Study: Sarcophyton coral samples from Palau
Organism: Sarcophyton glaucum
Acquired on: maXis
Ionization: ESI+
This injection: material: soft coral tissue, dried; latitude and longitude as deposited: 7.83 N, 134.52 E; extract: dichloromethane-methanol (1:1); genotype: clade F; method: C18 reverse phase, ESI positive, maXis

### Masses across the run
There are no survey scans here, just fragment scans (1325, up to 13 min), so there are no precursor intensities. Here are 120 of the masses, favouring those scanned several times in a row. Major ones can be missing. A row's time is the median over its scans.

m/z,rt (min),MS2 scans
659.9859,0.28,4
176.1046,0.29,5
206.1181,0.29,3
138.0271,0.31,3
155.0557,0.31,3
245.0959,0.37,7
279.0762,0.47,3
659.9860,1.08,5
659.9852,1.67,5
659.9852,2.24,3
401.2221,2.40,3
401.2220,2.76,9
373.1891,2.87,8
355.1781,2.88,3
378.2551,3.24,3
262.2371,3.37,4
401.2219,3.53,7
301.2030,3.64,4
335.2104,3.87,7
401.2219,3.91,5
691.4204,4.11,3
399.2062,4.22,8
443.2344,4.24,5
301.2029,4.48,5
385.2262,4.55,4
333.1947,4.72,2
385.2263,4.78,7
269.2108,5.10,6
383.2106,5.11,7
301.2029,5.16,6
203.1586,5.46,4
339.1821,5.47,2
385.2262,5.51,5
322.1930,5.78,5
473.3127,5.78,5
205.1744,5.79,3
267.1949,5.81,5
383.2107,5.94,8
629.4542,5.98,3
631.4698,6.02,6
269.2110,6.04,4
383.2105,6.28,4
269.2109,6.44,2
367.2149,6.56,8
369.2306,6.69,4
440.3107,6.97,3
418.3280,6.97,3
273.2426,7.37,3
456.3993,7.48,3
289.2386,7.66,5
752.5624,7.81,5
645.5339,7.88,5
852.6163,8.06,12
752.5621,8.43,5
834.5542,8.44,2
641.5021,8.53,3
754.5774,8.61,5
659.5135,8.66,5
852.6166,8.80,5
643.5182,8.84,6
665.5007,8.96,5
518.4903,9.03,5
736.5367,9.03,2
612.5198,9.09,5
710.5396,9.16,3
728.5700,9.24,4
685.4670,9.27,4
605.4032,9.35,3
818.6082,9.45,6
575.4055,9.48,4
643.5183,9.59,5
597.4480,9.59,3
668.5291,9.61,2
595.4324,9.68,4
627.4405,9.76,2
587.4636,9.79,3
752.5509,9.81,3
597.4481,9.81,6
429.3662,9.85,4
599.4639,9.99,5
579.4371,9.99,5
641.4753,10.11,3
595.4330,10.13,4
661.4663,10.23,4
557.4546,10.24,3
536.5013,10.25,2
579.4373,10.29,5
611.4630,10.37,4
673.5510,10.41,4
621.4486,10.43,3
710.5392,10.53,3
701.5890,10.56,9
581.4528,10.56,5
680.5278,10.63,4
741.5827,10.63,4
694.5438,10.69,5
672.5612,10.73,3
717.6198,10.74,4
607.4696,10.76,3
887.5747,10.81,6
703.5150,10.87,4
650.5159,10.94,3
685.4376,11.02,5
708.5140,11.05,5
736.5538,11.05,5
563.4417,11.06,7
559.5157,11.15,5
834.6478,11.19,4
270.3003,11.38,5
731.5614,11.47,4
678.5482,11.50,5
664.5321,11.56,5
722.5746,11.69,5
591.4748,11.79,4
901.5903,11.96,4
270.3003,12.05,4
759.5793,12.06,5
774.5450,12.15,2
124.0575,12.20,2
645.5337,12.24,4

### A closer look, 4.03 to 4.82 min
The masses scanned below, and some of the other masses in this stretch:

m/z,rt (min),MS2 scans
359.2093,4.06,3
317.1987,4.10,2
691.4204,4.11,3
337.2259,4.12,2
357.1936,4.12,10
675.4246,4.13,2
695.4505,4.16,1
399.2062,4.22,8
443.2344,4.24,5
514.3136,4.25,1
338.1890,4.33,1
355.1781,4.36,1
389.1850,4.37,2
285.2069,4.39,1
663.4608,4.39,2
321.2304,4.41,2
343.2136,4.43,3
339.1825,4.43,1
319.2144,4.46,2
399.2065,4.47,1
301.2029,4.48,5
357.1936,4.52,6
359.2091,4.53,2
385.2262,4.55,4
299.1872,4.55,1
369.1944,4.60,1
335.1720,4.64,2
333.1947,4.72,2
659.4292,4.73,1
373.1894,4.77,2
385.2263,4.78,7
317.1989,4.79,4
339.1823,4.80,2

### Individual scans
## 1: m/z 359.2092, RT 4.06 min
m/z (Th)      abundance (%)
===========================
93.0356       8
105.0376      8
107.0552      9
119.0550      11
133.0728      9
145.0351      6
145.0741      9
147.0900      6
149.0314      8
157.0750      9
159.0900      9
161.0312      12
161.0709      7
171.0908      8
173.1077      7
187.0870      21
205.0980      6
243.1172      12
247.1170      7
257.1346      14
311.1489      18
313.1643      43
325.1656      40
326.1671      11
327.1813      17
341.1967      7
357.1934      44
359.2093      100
Mass differences fit CH4O to 327.1813. By mass alone: 173.1077 C11H13N2+. No confident formula. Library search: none.

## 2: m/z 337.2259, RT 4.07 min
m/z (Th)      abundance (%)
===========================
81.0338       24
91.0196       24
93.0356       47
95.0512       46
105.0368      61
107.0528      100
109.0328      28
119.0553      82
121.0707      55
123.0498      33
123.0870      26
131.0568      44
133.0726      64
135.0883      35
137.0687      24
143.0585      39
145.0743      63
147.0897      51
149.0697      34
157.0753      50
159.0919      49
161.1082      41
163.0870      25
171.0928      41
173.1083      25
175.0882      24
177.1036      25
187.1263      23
By mass alone: 81.0338 C5H5O+. No confident formula. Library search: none.

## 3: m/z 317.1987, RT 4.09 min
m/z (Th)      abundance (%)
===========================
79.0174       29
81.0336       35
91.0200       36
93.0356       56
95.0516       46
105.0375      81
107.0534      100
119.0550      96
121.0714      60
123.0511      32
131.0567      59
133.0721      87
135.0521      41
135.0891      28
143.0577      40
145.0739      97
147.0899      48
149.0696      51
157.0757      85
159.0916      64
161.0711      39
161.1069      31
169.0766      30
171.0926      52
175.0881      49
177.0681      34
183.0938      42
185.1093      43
By mass alone: 169.0766 C11H9N2+, 161.1069 C10H13N2+, 157.0757 C10H9N2+, 81.0336 C5H5O+, 79.0174 C5H3O+. No confident formula. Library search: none.

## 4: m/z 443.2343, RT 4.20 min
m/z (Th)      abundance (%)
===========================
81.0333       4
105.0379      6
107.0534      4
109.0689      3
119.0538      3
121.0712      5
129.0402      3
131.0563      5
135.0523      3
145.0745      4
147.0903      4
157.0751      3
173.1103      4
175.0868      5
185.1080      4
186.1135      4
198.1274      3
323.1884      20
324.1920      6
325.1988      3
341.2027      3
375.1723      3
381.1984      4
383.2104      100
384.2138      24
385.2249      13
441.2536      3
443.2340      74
Tentative composition C28H31N2O3+. This scan alone may not settle the call.
Peak formulas, by exact mass:
m/z 443.2340 precursor
m/z 383.2104 C26H27N2O+ loss of C2H4O2
m/z 323.1884 C21H25NO2+•
m/z 175.0868 C10H11N2O+

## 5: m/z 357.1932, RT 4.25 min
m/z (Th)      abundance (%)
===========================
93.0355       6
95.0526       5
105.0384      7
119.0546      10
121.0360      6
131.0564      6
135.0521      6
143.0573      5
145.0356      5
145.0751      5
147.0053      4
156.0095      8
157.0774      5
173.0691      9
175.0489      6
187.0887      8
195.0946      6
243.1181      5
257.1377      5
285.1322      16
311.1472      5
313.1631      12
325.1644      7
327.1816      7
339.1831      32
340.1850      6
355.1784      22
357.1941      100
Tentative composition C19H25N4O3+. Another ion of the same compound would help confirm this.

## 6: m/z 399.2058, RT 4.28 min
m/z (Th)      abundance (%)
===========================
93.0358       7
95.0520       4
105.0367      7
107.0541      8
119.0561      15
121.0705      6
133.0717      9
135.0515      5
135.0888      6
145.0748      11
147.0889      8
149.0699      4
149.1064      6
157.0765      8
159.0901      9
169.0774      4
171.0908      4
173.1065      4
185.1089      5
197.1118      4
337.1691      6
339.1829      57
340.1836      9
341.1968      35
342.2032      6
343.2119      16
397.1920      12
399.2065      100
Mass differences fit C2H4O2 to 339.1829. By mass alone: 157.0765 C10H9N2+. No confident formula. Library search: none.

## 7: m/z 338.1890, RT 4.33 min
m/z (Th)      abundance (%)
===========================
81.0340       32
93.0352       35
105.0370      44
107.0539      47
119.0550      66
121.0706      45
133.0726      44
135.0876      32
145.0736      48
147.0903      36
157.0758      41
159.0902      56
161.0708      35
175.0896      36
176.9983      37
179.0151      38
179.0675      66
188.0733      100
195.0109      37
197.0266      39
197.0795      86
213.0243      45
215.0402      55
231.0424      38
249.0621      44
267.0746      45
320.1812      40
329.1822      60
By mass alone: 81.0340 C5H5O+. No confident formula. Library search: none.

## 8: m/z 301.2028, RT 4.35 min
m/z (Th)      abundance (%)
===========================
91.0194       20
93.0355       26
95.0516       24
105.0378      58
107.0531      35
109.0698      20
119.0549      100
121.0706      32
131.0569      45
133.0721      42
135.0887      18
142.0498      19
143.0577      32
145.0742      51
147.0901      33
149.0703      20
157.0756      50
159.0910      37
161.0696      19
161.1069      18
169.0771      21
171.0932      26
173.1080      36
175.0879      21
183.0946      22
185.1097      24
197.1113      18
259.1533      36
By mass alone: 161.1069 C10H13N2+, 157.0756 C10H9N2+. No confident formula. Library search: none.

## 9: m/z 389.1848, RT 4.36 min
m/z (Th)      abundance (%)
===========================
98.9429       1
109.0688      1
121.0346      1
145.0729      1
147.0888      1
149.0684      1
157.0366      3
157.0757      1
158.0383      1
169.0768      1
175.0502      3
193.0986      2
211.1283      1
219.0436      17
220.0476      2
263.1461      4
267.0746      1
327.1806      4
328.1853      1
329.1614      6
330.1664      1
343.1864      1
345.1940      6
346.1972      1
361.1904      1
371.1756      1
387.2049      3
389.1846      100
Tentative composition C24H25N2O3+. This scan alone may not settle the call.

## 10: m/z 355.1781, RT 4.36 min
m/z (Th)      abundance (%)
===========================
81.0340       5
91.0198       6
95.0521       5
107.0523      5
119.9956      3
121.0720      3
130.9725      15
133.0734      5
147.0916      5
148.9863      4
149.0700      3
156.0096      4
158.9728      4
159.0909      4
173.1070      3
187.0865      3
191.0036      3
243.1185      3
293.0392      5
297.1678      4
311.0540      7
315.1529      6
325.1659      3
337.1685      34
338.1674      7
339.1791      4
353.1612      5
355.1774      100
By mass alone: 173.1070 C11H13N2+, 81.0340 C5H5O+. No confident formula. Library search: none.

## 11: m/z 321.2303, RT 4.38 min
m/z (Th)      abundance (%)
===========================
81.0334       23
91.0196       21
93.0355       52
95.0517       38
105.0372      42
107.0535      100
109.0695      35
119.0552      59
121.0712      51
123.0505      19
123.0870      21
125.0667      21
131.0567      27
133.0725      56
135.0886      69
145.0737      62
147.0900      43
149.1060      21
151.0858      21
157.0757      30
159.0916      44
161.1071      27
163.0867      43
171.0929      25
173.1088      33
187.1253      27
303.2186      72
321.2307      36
Mass differences fit H2O to 303.2186. By mass alone: 161.1071 C10H13N2+, 157.0757 C10H9N2+, 81.0334 C5H5O+. No confident formula. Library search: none.

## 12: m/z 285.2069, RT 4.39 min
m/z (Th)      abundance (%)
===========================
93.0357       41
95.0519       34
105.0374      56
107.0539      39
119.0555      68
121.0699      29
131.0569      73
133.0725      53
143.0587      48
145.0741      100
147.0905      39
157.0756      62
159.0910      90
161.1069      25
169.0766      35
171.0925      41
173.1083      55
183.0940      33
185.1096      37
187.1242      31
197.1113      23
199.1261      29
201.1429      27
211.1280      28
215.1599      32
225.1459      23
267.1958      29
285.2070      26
Mass differences fit H2O to 267.1958. By mass alone: 169.0766 C11H9N2+, 161.1069 C10H13N2+, 157.0756 C10H9N2+. No confident formula. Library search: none.

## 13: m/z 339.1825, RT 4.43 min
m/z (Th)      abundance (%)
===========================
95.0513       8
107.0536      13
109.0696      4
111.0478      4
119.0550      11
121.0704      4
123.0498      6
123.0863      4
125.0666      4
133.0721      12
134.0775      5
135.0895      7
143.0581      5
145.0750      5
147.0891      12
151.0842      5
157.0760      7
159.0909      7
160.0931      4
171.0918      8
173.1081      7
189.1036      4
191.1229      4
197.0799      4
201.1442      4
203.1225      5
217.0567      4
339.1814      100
Tentative composition C19H23N4O2+. This scan alone may not settle the call.

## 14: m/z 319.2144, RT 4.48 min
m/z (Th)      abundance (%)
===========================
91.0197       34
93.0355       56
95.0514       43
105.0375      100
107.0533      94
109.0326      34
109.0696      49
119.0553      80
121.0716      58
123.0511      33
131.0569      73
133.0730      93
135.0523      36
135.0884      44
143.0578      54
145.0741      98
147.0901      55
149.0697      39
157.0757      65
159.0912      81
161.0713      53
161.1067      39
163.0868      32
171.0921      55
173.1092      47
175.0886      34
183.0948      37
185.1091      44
By mass alone: 171.0921 C11H11N2+, 157.0757 C10H9N2+. No confident formula. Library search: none.

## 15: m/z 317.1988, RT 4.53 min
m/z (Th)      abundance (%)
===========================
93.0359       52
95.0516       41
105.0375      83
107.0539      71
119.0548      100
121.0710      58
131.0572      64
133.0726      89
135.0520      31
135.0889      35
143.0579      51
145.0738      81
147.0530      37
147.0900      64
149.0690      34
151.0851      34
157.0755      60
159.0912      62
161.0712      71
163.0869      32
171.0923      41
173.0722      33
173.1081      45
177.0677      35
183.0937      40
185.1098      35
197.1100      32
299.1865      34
Mass differences fit H2O to 299.1865. By mass alone: 157.0755 C10H9N2+. No confident formula. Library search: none.

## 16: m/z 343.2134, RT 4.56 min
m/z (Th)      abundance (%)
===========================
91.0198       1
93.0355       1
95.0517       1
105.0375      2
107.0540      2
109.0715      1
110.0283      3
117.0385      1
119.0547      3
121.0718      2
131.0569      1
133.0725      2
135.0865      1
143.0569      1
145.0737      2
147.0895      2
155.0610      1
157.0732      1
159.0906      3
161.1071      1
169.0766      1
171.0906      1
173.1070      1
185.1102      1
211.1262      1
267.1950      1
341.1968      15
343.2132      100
By mass alone: 173.1070 C11H13N2+, 169.0766 C11H9N2+, 161.1071 C10H13N2+. Ranked ion formulas (unconfirmed): C19H27N4O2+, score 0.12. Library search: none.

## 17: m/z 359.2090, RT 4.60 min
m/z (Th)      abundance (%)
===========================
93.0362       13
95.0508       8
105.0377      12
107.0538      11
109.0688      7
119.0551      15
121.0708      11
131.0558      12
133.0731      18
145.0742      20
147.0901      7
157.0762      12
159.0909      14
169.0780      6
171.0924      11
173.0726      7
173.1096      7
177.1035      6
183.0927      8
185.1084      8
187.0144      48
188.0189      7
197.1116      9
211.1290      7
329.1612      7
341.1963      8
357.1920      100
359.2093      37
By mass alone: 157.0762 C10H9N2+. Ranked ion formulas (unconfirmed): C19H27N4O3+, score 0.11. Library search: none.

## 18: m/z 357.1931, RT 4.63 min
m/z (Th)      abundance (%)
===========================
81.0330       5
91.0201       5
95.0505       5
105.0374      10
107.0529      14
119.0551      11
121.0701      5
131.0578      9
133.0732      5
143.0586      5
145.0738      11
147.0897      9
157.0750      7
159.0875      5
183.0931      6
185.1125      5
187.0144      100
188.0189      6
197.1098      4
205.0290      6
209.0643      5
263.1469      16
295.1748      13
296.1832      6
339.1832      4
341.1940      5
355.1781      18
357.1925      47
Ranked ion formulas (unconfirmed): C19H25N4O3+, score 0.19. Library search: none.

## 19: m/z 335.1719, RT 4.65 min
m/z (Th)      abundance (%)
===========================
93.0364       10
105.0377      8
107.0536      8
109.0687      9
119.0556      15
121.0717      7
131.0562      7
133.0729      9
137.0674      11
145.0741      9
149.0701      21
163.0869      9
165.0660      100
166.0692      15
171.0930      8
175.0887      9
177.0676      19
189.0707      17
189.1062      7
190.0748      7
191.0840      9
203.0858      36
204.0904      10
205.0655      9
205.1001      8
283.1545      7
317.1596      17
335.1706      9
Mass differences fit H2O to 317.1596. Ranked ion formulas (unconfirmed): C16H23N4O4+, score 0.09. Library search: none.

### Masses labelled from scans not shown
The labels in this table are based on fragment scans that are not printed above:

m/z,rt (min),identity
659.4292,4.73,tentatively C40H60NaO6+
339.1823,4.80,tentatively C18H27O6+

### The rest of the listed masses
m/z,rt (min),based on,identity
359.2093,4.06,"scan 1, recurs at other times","unassigned (perhaps background, or a peak's tail)"
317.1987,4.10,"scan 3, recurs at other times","unassigned (perhaps background, or a peak's tail)"
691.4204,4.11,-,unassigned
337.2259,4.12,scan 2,unassigned
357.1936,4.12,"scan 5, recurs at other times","tentatively C19H25N4O3+ (perhaps background, or a peak's tail)"
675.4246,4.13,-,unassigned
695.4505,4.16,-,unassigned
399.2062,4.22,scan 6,unassigned
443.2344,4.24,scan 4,tentatively C28H31N2O3+
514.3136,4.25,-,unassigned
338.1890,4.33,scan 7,unassigned
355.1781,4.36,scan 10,unassigned
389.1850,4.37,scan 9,tentatively C24H25N2O3+
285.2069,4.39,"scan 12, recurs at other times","unassigned (perhaps background, or a peak's tail)"
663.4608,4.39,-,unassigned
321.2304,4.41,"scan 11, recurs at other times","unassigned (perhaps background, or a peak's tail)"
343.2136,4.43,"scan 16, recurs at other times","unassigned (perhaps background, or a peak's tail)"
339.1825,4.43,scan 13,tentatively C19H23N4O2+
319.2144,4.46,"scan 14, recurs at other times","unassigned (perhaps background, or a peak's tail)"
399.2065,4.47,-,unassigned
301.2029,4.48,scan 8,unassigned
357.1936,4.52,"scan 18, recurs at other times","unassigned (perhaps background, or a peak's tail)"
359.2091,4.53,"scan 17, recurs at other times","unassigned (perhaps background, or a peak's tail)"
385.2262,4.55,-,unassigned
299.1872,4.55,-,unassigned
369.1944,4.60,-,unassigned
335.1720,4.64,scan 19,unassigned
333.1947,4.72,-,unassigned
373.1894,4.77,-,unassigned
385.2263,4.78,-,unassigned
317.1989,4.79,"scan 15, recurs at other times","unassigned (perhaps background, or a peak's tail)"